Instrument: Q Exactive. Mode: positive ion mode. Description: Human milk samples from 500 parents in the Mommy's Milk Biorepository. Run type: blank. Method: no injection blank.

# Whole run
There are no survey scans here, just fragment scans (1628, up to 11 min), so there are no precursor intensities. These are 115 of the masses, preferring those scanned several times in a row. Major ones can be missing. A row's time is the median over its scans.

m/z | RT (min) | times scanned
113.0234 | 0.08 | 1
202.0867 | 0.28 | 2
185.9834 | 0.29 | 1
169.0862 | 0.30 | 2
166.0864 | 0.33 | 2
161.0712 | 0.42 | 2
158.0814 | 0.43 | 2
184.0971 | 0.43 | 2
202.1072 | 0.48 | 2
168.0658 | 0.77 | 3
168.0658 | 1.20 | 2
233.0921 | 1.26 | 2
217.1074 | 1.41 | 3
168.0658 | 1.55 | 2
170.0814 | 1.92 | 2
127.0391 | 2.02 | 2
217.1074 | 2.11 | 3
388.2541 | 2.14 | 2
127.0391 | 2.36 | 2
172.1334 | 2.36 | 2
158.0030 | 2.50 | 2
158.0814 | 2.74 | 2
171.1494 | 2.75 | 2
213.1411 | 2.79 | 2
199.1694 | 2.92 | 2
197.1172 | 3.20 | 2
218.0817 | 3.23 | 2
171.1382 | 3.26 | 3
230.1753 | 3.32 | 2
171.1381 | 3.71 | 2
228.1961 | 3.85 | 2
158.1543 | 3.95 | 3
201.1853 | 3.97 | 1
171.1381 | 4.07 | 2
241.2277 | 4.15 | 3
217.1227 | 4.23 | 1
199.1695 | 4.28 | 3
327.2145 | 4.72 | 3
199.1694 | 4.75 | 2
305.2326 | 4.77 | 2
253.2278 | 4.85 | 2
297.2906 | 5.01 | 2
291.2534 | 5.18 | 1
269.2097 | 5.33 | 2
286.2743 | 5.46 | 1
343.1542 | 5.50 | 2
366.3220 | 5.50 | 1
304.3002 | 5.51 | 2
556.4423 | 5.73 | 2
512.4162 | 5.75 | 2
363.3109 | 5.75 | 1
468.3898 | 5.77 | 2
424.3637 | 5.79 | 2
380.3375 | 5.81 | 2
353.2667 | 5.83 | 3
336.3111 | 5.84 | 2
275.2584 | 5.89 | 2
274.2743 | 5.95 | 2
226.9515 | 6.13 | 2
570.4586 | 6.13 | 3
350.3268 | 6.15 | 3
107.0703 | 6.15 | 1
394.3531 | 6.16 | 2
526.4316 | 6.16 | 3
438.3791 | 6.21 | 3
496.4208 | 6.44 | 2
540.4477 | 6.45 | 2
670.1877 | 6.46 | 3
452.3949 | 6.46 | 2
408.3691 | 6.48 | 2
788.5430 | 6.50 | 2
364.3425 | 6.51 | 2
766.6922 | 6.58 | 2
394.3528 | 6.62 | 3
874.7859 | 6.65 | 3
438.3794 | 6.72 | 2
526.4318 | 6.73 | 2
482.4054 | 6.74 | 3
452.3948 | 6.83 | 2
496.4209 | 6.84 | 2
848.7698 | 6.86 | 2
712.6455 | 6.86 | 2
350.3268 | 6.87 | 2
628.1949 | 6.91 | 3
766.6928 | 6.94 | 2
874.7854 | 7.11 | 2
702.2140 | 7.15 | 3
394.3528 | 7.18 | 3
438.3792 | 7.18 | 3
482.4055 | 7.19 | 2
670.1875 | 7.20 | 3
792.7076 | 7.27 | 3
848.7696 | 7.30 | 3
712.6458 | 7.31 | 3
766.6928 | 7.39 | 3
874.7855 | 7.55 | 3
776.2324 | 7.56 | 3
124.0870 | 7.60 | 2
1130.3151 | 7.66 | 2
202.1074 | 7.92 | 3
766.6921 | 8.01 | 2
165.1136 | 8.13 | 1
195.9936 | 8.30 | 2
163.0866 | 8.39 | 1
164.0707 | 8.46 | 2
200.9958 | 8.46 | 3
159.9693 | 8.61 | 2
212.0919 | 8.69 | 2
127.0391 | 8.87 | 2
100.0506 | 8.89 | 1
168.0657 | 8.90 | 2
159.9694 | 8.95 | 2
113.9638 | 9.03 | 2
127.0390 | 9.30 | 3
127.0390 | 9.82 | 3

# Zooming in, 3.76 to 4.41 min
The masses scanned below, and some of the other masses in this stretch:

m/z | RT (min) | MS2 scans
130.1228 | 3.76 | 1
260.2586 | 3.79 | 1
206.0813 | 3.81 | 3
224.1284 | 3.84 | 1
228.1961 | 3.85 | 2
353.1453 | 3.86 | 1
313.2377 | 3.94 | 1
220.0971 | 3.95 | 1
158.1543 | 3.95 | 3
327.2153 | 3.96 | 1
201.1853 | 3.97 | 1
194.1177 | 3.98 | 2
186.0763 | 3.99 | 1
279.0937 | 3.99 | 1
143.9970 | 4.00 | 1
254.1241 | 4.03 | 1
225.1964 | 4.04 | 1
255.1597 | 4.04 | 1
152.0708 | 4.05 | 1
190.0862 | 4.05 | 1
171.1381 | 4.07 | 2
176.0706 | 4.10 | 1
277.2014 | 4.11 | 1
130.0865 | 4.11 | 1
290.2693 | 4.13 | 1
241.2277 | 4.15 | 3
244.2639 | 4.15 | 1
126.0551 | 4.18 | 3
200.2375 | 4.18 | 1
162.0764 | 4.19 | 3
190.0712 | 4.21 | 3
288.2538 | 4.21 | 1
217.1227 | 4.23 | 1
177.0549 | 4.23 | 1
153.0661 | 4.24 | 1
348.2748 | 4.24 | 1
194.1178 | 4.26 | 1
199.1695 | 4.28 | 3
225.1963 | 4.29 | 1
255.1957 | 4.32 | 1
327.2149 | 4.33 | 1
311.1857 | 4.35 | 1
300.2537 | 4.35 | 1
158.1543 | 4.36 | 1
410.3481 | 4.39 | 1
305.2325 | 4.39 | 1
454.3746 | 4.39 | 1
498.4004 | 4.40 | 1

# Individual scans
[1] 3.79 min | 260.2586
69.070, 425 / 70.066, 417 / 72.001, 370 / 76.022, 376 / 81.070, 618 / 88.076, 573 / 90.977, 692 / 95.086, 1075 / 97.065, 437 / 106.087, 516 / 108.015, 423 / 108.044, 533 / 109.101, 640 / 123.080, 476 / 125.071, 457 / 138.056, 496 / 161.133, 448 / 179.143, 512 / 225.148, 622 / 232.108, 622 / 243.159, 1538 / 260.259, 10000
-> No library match. Formula: undetermined. Small ions: 106.087 C4H12NO2+, 88.076 C4H10NO+.

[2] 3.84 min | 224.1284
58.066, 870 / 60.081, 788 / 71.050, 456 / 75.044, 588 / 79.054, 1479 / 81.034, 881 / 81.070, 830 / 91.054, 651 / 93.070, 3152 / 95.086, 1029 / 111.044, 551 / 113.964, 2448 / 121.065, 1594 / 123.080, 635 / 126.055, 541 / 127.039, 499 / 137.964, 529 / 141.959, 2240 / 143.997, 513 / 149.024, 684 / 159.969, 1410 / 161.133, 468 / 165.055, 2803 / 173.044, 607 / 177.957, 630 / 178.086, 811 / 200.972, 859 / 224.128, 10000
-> Composition C12H18NO3+; not identified further.
Peak assignments: m/z 224.128 C12H18NO3+ precursor; m/z 178.086 C10H12NO2+; m/z 165.055 C9H9O3+; m/z 127.039 C6H7O3+; m/z 126.055 C6H8NO2+; m/z 123.080 C8H11O+; m/z 121.065 C8H9O+; m/z 111.044 C6H7O2+; m/z 95.086 C7H11+; m/z 93.070 C7H9+; m/z 91.054 C7H7+; m/z 81.070 C6H9+; m/z 81.034 C5H5O+; m/z 79.054 C6H7+; m/z 75.044 C3H7O2+; m/z 71.050 C4H7O+; m/z 60.081 C3H10N+; m/z 58.066 C3H8N+

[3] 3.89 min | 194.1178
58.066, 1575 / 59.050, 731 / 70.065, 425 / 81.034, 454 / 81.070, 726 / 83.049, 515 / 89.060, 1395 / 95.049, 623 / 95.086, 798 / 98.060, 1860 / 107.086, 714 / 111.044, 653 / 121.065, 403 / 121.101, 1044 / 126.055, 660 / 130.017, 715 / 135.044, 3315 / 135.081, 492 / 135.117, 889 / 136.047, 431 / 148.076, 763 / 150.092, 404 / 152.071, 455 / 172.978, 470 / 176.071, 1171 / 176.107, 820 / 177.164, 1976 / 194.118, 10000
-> Composition C11H16NO2+; not identified further.
Peak assignments: m/z 194.118 C11H16NO2+ precursor; m/z 176.107 C11H14NO+; m/z 152.071 C8H10NO2+; m/z 150.092 C9H12NO+; m/z 148.076 C9H10NO+; m/z 135.117 C10H15+; m/z 135.081 C9H11O+; m/z 135.044 C8H7O2+; m/z 126.055 C6H8NO2+; m/z 121.101 C9H13+; m/z 121.065 C8H9O+; m/z 111.044 C6H7O2+; m/z 107.086 C8H11+; m/z 98.060 C5H8NO+; m/z 95.086 C7H11+; m/z 95.049 C6H7O+; m/z 83.049 C5H7O+; m/z 81.070 C6H9+; m/z 81.034 C5H5O+; m/z 70.065 C4H8N+; m/z 59.050 C3H7O+; m/z 58.066 C3H8N+

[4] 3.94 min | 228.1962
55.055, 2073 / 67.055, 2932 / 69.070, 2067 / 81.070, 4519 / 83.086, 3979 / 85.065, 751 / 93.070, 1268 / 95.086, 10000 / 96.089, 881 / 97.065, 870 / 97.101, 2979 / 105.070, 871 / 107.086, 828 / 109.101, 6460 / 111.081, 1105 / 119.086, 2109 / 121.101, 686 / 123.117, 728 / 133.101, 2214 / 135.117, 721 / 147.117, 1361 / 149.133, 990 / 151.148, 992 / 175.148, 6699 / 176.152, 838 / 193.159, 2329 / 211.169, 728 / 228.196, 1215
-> Composition C13H26NO2+; not identified further. Class: Fatty Acyls.
Peak assignments: m/z 228.196 C13H26NO2+ precursor; m/z 211.169 C13H23O2+; m/z 193.159 C13H21O+; m/z 175.148 C13H19+; m/z 151.148 C11H19+; m/z 149.133 C11H17+; m/z 147.117 C11H15+; m/z 135.117 C10H15+; m/z 133.101 C10H13+; m/z 123.117 C9H15+; m/z 121.101 C9H13+; m/z 119.086 C9H11+; m/z 111.081 C7H11O+; m/z 109.101 C8H13+; m/z 107.086 C8H11+; m/z 105.070 C8H9+; m/z 97.101 C7H13+; m/z 97.065 C6H9O+; m/z 95.086 C7H11+; m/z 93.070 C7H9+; m/z 85.065 C5H9O+; m/z 83.086 C6H11+; m/z 81.070 C6H9+; m/z 69.070 C5H9+; m/z 67.055 C5H7+; m/z 55.055 C4H7+

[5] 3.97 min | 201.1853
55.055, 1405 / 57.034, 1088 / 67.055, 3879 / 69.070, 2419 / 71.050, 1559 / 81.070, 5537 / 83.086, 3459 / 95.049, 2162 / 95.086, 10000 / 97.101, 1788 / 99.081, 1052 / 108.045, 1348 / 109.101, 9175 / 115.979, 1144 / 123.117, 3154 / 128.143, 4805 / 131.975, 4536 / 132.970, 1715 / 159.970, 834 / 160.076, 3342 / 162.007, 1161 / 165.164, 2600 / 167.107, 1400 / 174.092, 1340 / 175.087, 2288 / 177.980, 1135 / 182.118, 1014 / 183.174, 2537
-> Composition C12H25O2+; not identified further.
Peak assignments: m/z 183.174 C12H23O+; m/z 165.164 C12H21+; m/z 123.117 C9H15+; m/z 109.101 C8H13+; m/z 99.081 C6H11O+; m/z 97.101 C7H13+; m/z 95.086 C7H11+; m/z 83.086 C6H11+; m/z 81.070 C6H9+; m/z 71.050 C4H7O+; m/z 69.070 C5H9+; m/z 67.055 C5H7+; m/z 57.034 C3H5O+; m/z 55.055 C4H7+

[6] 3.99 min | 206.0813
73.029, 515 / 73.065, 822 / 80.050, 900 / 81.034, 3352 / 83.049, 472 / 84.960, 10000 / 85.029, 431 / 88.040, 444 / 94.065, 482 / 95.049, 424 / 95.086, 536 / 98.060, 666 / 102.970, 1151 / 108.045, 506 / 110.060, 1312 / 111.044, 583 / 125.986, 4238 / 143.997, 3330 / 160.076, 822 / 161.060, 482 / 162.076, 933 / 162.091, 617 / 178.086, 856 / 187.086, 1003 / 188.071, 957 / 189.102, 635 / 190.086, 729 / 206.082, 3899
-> Best ion formula, uncertain: C11H12NO3+. The call may need more than this one scan. Much of the strong signal is not assigned to this ion.

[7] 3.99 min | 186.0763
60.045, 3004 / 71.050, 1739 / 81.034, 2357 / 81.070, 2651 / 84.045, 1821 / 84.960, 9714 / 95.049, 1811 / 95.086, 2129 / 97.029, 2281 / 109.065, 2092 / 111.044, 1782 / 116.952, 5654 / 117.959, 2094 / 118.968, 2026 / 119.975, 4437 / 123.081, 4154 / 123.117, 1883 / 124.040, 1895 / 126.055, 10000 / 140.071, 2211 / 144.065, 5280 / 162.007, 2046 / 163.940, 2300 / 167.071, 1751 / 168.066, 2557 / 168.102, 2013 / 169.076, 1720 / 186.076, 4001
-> Composition C8H12NO4+; not identified further.
Peak assignments: m/z 186.076 C8H12NO4+ precursor; m/z 168.066 C8H10NO3+; m/z 144.065 C6H10NO3+; m/z 140.071 C7H10NO2+; m/z 126.055 C6H8NO2+; m/z 124.040 C6H6NO2+; m/z 111.044 C6H7O2+; m/z 109.065 C7H9O+; m/z 97.029 C5H5O2+; m/z 95.086 C7H11+; m/z 95.049 C6H7O+; m/z 84.045 C4H6NO+; m/z 81.070 C6H9+; m/z 81.034 C5H5O+; m/z 71.050 C4H7O+; m/z 60.045 C2H6NO+

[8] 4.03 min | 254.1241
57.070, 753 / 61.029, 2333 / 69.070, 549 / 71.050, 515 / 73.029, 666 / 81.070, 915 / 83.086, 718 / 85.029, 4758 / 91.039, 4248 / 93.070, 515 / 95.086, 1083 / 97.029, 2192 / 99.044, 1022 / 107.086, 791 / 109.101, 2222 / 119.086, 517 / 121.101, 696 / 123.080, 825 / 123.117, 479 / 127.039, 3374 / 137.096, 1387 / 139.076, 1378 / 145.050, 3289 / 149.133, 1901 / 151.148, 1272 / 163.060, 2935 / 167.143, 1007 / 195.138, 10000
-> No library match. Formula: undetermined. Neutral losses: C3H9NO2 to 163.060. Small ions: 163.060 C6H11O5+, 91.039 C3H7O3+, 73.029 C3H5O2+, 71.050 C4H7O+, 61.029 C2H5O2+, 57.070 C4H9+. Possible markers: 163.060 (hexose oxonium).

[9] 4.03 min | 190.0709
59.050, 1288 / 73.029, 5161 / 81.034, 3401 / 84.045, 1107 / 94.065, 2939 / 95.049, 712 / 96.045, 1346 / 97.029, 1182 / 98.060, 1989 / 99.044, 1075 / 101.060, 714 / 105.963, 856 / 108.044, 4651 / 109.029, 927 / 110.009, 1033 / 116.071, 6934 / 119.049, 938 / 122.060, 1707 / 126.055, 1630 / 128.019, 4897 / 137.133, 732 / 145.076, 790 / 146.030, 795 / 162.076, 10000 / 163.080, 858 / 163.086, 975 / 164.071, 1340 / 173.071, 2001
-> C7H12NO5+; most likely C7H11NO5 as [M+H]+. No structure assigned.
Peak assignments: m/z 162.076 C6H12NO4+; m/z 126.055 C6H8NO2+; m/z 116.071 C5H10NO2+; m/z 110.009 CH4NO5+; m/z 109.029 C6H5O2+; m/z 108.044 C6H6NO+; m/z 101.060 C5H9O2+; m/z 99.044 C5H7O2+; m/z 98.060 C5H8NO+; m/z 97.029 C5H5O2+; m/z 96.045 C5H6NO+; m/z 95.049 C6H7O+; m/z 94.065 C6H8N+; m/z 84.045 C4H6NO+; m/z 81.034 C5H5O+; m/z 73.029 C3H5O2+; m/z 59.050 C3H7O+

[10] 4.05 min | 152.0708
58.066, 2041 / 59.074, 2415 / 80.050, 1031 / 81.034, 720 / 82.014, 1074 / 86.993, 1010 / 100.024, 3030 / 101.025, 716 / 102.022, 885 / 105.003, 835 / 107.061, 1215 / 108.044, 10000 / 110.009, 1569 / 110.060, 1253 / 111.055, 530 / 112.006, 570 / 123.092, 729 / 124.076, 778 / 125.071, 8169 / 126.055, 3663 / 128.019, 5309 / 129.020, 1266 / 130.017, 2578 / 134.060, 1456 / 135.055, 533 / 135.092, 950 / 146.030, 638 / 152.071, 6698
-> C8H10NO2+; most likely C8H9NO2 as [M+H]+. No structure assigned.

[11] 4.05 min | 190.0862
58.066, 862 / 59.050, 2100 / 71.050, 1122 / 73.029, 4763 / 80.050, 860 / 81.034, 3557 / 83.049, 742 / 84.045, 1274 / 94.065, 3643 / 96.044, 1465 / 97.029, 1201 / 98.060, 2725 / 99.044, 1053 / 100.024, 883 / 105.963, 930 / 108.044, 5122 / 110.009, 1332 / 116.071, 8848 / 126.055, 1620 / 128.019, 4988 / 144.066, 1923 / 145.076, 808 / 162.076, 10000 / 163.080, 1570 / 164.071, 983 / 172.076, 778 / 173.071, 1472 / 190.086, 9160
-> Best ion formula, uncertain: C11H12NO2+.

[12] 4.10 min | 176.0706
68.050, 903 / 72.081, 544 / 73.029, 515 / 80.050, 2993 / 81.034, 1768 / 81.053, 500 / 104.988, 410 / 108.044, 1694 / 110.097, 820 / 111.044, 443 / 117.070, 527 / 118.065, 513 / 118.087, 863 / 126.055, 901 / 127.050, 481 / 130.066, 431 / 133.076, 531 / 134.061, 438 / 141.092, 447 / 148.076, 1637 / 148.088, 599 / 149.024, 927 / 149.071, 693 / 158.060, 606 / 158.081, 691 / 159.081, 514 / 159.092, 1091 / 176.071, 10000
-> Composition C10H10NO2+; not identified further.
Peak assignments: m/z 176.071 C10H10NO2+ precursor; m/z 158.060 C10H8NO+; m/z 148.076 C9H10NO+; m/z 134.061 C8H8NO+; m/z 130.066 C9H8N+; m/z 126.055 C6H8NO2+; m/z 118.065 C8H8N+; m/z 117.070 C9H9+; m/z 111.044 C6H7O2+; m/z 108.044 C6H6NO+; m/z 81.034 C5H5O+; m/z 80.050 C5H6N+; m/z 73.029 C3H5O2+; m/z 68.050 C4H6N+

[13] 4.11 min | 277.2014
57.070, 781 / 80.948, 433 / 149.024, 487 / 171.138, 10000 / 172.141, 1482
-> Tentatively 2-[2-(2-hydroxyethoxy)ethoxy]ethyl octanoate, CCCCCCCC(=O)OCCOCCOCCO (C14H28O5, [M+H]+). Class: Fatty Acyls.
Peak assignments: m/z 171.138 C10H19O2+; m/z 57.070 C4H9+
Ranked candidates for C14H28O5 [M+H]+: 2-[2-(2-hydroxyethoxy)ethoxy]ethyl octanoate, CCCCCCCC(=O)OCCOCCOCCO (0.63); something else (0.37)

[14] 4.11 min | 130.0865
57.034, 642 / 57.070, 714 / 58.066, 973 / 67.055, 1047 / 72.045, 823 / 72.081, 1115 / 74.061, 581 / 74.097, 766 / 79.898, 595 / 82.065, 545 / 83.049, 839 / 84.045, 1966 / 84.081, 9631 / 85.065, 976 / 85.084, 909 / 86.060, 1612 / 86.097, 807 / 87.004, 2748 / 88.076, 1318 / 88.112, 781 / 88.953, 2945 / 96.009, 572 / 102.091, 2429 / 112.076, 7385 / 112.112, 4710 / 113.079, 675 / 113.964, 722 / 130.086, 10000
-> Composition C6H12NO2+; not identified further.
Peak assignments: m/z 130.086 C6H12NO2+ precursor; m/z 112.076 C6H10NO+; m/z 102.091 C5H12NO+; m/z 88.076 C4H10NO+; m/z 86.097 C5H12N+; m/z 86.060 C4H8NO+; m/z 85.065 C5H9O+; m/z 84.081 C5H10N+; m/z 84.045 C4H6NO+; m/z 83.049 C5H7O+; m/z 82.065 C5H8N+; m/z 74.097 C4H12N+; m/z 74.061 C3H8NO+; m/z 72.081 C4H10N+; m/z 72.045 C3H6NO+; m/z 67.055 C5H7+; m/z 58.066 C3H8N+; m/z 57.070 C4H9+; m/z 57.034 C3H5O+

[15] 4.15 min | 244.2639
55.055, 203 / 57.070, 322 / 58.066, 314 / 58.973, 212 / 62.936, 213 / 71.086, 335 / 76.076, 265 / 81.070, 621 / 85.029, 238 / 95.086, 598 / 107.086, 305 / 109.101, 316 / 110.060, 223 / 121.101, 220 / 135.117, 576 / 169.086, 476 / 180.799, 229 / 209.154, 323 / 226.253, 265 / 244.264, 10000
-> Composition C15H34NO+; not identified further.
Peak assignments: m/z 244.264 C15H34NO+ precursor; m/z 226.253 C15H32N+; m/z 109.101 C8H13+; m/z 95.086 C7H11+; m/z 81.070 C6H9+; m/z 76.076 C3H10NO+; m/z 71.086 C5H11+; m/z 58.066 C3H8N+; m/z 57.070 C4H9+; m/z 55.055 C4H7+
Ranked candidates for C15H33NO [M+H]+: laurixamine, CCCCCCCCCCCCOCCCN (0.39); something else (0.61)

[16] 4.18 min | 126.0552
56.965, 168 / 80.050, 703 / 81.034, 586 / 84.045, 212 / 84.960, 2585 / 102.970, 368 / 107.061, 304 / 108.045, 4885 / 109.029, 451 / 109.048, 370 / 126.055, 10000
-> C6H8NO2+; most likely C6H7NO2 as [M+H]+. No structure assigned. Class: Phenols.
Peak assignments: m/z 126.055 C6H8NO2+ precursor; m/z 109.029 C6H5O2+; m/z 108.045 C6H6NO+; m/z 84.045 C4H6NO+; m/z 81.034 C5H5O+; m/z 80.050 C5H6N+
Ranked candidates for C6H7NO2 [M+H]+: 4-aminobenzene-1,3-diol, Nc1ccc(O)cc1O (0.06); 4-Aminocatechol, Nc1ccc(O)c(O)c1 (0.06); 3-aminobenzene-1,2-diol, Nc1cccc(O)c1O (0.06); 2-aminobenzene-1,3-diol, Nc1c(O)cccc1O (0.05); aminohydroquinone, Nc1cc(O)ccc1O (0.04); something else (0.73)

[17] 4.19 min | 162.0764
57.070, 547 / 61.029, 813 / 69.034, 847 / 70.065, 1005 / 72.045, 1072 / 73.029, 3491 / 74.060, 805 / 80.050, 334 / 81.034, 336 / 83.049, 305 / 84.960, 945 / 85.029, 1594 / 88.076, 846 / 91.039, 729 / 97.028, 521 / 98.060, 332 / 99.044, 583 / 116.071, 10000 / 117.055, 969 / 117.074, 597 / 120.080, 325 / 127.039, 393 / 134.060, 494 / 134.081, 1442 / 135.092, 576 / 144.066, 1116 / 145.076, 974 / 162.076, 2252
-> Composition C6H12NO4+; not identified further.
Peak assignments: m/z 162.076 C6H12NO4+ precursor; m/z 144.066 C6H10NO3+; m/z 134.081 C5H12NO3+; m/z 117.055 C5H9O3+; m/z 116.071 C5H10NO2+; m/z 99.044 C5H7O2+; m/z 97.028 C5H5O2+; m/z 91.039 C3H7O3+; m/z 88.076 C4H10NO+; m/z 85.029 C4H5O2+; m/z 74.060 C3H8NO+; m/z 73.029 C3H5O2+; m/z 72.045 C3H6NO+; m/z 70.065 C4H8N+; m/z 69.034 C4H5O+; m/z 61.029 C2H5O2+; m/z 57.070 C4H9+

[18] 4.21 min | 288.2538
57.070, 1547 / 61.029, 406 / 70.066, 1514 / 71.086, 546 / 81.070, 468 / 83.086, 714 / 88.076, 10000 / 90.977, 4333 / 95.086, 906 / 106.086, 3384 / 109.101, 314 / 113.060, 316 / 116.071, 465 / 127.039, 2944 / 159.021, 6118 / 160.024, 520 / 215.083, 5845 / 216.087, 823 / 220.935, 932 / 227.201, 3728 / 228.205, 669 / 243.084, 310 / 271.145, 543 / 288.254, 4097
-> [M+H]+ of C16H33NO3; a weak lead is Lauryl diethanolamide, CCCCCCCCCCCC(=O)N(CCO)CCO or something close to it.
Peak assignments: m/z 288.254 C16H34NO3+ precursor; m/z 227.201 C14H27O2+; m/z 116.071 C5H10NO2+; m/z 106.086 C4H12NO2+; m/z 95.086 C7H11+; m/z 88.076 C4H10NO+; m/z 83.086 C6H11+; m/z 81.070 C6H9+; m/z 71.086 C5H11+; m/z 70.066 C4H8N+; m/z 61.029 C2H5O2+; m/z 57.070 C4H9+

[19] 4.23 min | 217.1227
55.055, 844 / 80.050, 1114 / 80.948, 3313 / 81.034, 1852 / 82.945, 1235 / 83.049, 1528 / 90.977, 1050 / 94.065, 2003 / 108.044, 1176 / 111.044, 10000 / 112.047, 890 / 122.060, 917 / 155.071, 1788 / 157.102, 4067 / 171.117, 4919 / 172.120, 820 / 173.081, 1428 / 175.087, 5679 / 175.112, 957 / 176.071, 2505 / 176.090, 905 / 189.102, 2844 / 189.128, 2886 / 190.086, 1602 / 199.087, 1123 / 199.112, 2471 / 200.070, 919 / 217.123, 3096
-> Composition C14H17O2+; not identified further.
Peak assignments: m/z 217.123 C14H17O2+ precursor; m/z 199.112 C14H15O+; m/z 189.128 C13H17O+; m/z 175.112 C12H15O+; m/z 171.117 C13H15+; m/z 157.102 C12H13+; m/z 111.044 C6H7O2+; m/z 83.049 C5H7O+; m/z 81.034 C5H5O+; m/z 55.055 C4H7+

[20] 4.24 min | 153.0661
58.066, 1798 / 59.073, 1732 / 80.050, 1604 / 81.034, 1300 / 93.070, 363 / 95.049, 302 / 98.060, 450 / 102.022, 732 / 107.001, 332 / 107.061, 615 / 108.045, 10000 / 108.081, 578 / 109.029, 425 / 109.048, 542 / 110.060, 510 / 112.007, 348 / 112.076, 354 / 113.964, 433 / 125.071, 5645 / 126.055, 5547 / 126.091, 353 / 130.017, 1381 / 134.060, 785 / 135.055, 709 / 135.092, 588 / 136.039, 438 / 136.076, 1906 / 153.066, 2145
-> C7H9N2O2+; most likely C7H8N2O2 as [M+H]+. No structure assigned.
Peak assignments: m/z 153.066 C7H9N2O2+ precursor; m/z 136.039 C7H6NO2+; m/z 135.055 C7H7N2O+; m/z 126.055 C6H8NO2+; m/z 125.071 C6H9N2O+; m/z 110.060 C6H8NO+; m/z 109.029 C6H5O2+; m/z 108.045 C6H6NO+; m/z 107.061 C6H7N2+; m/z 98.060 C5H8NO+; m/z 81.034 C5H5O+; m/z 80.050 C5H6N+

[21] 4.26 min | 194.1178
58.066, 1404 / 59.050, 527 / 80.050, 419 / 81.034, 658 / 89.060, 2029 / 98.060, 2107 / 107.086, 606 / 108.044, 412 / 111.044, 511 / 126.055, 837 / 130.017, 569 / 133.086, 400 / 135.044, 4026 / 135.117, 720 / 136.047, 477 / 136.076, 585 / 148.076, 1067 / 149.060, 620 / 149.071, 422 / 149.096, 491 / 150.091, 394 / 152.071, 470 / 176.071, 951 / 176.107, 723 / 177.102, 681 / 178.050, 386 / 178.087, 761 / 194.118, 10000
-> Composition C11H16NO2+; not identified further.
Peak assignments: m/z 194.118 C11H16NO2+ precursor; m/z 178.087 C10H12NO2+; m/z 176.107 C11H14NO+; m/z 152.071 C8H10NO2+; m/z 150.091 C9H12NO+; m/z 149.096 C10H13O+; m/z 149.060 C9H9O2+; m/z 148.076 C9H10NO+; m/z 136.076 C8H10NO+; m/z 135.117 C10H15+; m/z 135.044 C8H7O2+; m/z 126.055 C6H8NO2+; m/z 111.044 C6H7O2+; m/z 108.044 C6H6NO+; m/z 107.086 C8H11+; m/z 98.060 C5H8NO+; m/z 81.034 C5H5O+; m/z 80.050 C5H6N+; m/z 59.050 C3H7O+; m/z 58.066 C3H8N+
Ranked candidates: (3-carboxyphenyl)methyl-trimethylazanium, C[N+](C)(C)Cc1cccc(C(=O)O)c1 as [M]+ (0.21); (4-carboxyphenyl)methyl-trimethylazanium, C[N+](C)(C)Cc1ccc(C(=O)O)cc1 as [M]+ (0.15); 1,3-Benzodioxolylbutanamine, CCC(N)Cc1ccc2c(c1)OCO2 as [M+H]+ (0.08); C[N+](C)(C)Cc1ccc2c(c1)OCO2 as [M]+ (in silico) (0.03); something else (0.53)

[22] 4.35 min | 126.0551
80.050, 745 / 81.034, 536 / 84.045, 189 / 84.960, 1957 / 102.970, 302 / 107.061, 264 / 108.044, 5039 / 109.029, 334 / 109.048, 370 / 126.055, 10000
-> C6H8NO2+; most likely C6H7NO2 as [M+H]+. No structure assigned. Class: Phenols.
Peak assignments: m/z 126.055 C6H8NO2+ precursor; m/z 109.029 C6H5O2+; m/z 108.044 C6H6NO+; m/z 81.034 C5H5O+; m/z 80.050 C5H6N+
Ranked candidates for C6H7NO2 [M+H]+: 4-aminobenzene-1,3-diol, Nc1ccc(O)cc1O (0.11); 4-Aminocatechol, Nc1ccc(O)c(O)c1 (0.11); 3-aminobenzene-1,2-diol, Nc1cccc(O)c1O (0.07); 2-aminobenzene-1,3-diol, Nc1c(O)cccc1O (0.05); aminohydroquinone, Nc1cc(O)ccc1O (0.04); something else (0.62)

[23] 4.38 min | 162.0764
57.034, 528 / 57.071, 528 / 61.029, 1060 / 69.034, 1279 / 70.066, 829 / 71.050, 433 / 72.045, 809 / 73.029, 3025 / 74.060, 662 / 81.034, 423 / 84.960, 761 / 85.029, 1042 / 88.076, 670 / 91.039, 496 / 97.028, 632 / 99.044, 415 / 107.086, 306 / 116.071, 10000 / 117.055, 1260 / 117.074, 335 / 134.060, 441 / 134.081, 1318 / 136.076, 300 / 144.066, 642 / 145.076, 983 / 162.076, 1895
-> Composition C6H12NO4+; not identified further.
Peak assignments: m/z 162.076 C6H12NO4+ precursor; m/z 144.066 C6H10NO3+; m/z 134.081 C5H12NO3+; m/z 117.055 C5H9O3+; m/z 116.071 C5H10NO2+; m/z 99.044 C5H7O2+; m/z 97.028 C5H5O2+; m/z 91.039 C3H7O3+; m/z 88.076 C4H10NO+; m/z 85.029 C4H5O2+; m/z 81.034 C5H5O+; m/z 74.060 C3H8NO+; m/z 73.029 C3H5O2+; m/z 72.045 C3H6NO+; m/z 71.050 C4H7O+; m/z 70.066 C4H8N+; m/z 69.034 C4H5O+; m/z 61.029 C2H5O2+; m/z 57.071 C4H9+; m/z 57.034 C3H5O+

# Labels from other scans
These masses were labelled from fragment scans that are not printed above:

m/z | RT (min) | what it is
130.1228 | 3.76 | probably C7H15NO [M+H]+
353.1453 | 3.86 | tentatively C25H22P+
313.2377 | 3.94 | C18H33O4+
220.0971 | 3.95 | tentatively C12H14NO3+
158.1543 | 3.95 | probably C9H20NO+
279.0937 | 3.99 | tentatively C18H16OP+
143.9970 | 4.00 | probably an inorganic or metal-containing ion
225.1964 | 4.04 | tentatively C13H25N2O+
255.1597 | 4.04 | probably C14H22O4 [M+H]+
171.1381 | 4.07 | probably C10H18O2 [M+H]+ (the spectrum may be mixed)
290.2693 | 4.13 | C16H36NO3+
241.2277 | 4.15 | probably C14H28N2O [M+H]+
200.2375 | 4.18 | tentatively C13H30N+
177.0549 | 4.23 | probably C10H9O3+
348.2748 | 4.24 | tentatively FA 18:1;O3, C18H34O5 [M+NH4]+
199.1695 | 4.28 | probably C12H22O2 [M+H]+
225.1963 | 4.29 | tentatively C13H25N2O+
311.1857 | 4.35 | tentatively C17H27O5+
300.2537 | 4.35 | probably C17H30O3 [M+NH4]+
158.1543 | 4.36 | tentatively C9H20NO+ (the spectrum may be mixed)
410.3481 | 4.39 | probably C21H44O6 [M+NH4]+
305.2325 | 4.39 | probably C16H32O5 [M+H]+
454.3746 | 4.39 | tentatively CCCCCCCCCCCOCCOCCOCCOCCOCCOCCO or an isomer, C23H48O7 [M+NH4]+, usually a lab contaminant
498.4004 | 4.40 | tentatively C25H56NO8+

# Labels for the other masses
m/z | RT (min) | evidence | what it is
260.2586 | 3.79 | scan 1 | unlabelled
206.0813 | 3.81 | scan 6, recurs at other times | tentatively C11H12NO3+ (the spectrum may be mixed) (perhaps background, or a peak's tail)
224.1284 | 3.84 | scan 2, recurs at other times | C12H18NO3+ (perhaps background, or a peak's tail)
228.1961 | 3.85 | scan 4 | C13H26NO2+
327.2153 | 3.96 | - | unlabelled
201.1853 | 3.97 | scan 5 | C12H25O2+
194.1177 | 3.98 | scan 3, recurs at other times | C11H16NO2+ (perhaps background, or a peak's tail)
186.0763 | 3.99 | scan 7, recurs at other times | C8H12NO4+ (perhaps background, or a peak's tail)
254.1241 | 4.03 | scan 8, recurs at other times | unlabelled (perhaps background, or a peak's tail)
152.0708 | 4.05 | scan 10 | probably C8H9NO2 [M+H]+
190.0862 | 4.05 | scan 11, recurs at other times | tentatively C11H12NO2+ (perhaps background, or a peak's tail)
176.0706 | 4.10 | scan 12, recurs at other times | C10H10NO2+ (perhaps background, or a peak's tail)
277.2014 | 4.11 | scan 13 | tentatively 2-[2-(2-hydroxyethoxy)ethoxy]ethyl octanoate, C14H28O5 [M+H]+, usually a lab contaminant
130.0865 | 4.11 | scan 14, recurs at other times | C6H12NO2+ (perhaps background, or a peak's tail)
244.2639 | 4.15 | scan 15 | C15H34NO+
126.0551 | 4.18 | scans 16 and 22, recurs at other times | probably C6H7NO2 [M+H]+ (perhaps background, or a peak's tail)
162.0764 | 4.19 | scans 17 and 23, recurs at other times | C6H12NO4+ (perhaps background, or a peak's tail)
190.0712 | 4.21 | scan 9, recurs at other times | probably C7H11NO5 [M+H]+ (perhaps background, or a peak's tail)
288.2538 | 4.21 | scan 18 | tentatively Lauryl diethanolamide or an isomer, C16H33NO3 [M+H]+, usually a lab contaminant
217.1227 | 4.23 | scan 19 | C14H17O2+
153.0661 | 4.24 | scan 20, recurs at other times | probably C7H8N2O2 [M+H]+ (perhaps background, or a peak's tail)
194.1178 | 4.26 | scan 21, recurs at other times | C11H16NO2+ (perhaps background, or a peak's tail)
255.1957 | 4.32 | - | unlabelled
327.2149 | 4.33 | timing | probably [M+Na]+ of the molecule that gives 305.2325 (C16H32O5)

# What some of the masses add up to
- At 4.39 min, 2 masses probably come from one molecule, C16H32O5: 305.2325 [M+H]+ and 327.2149 [M+Na]+.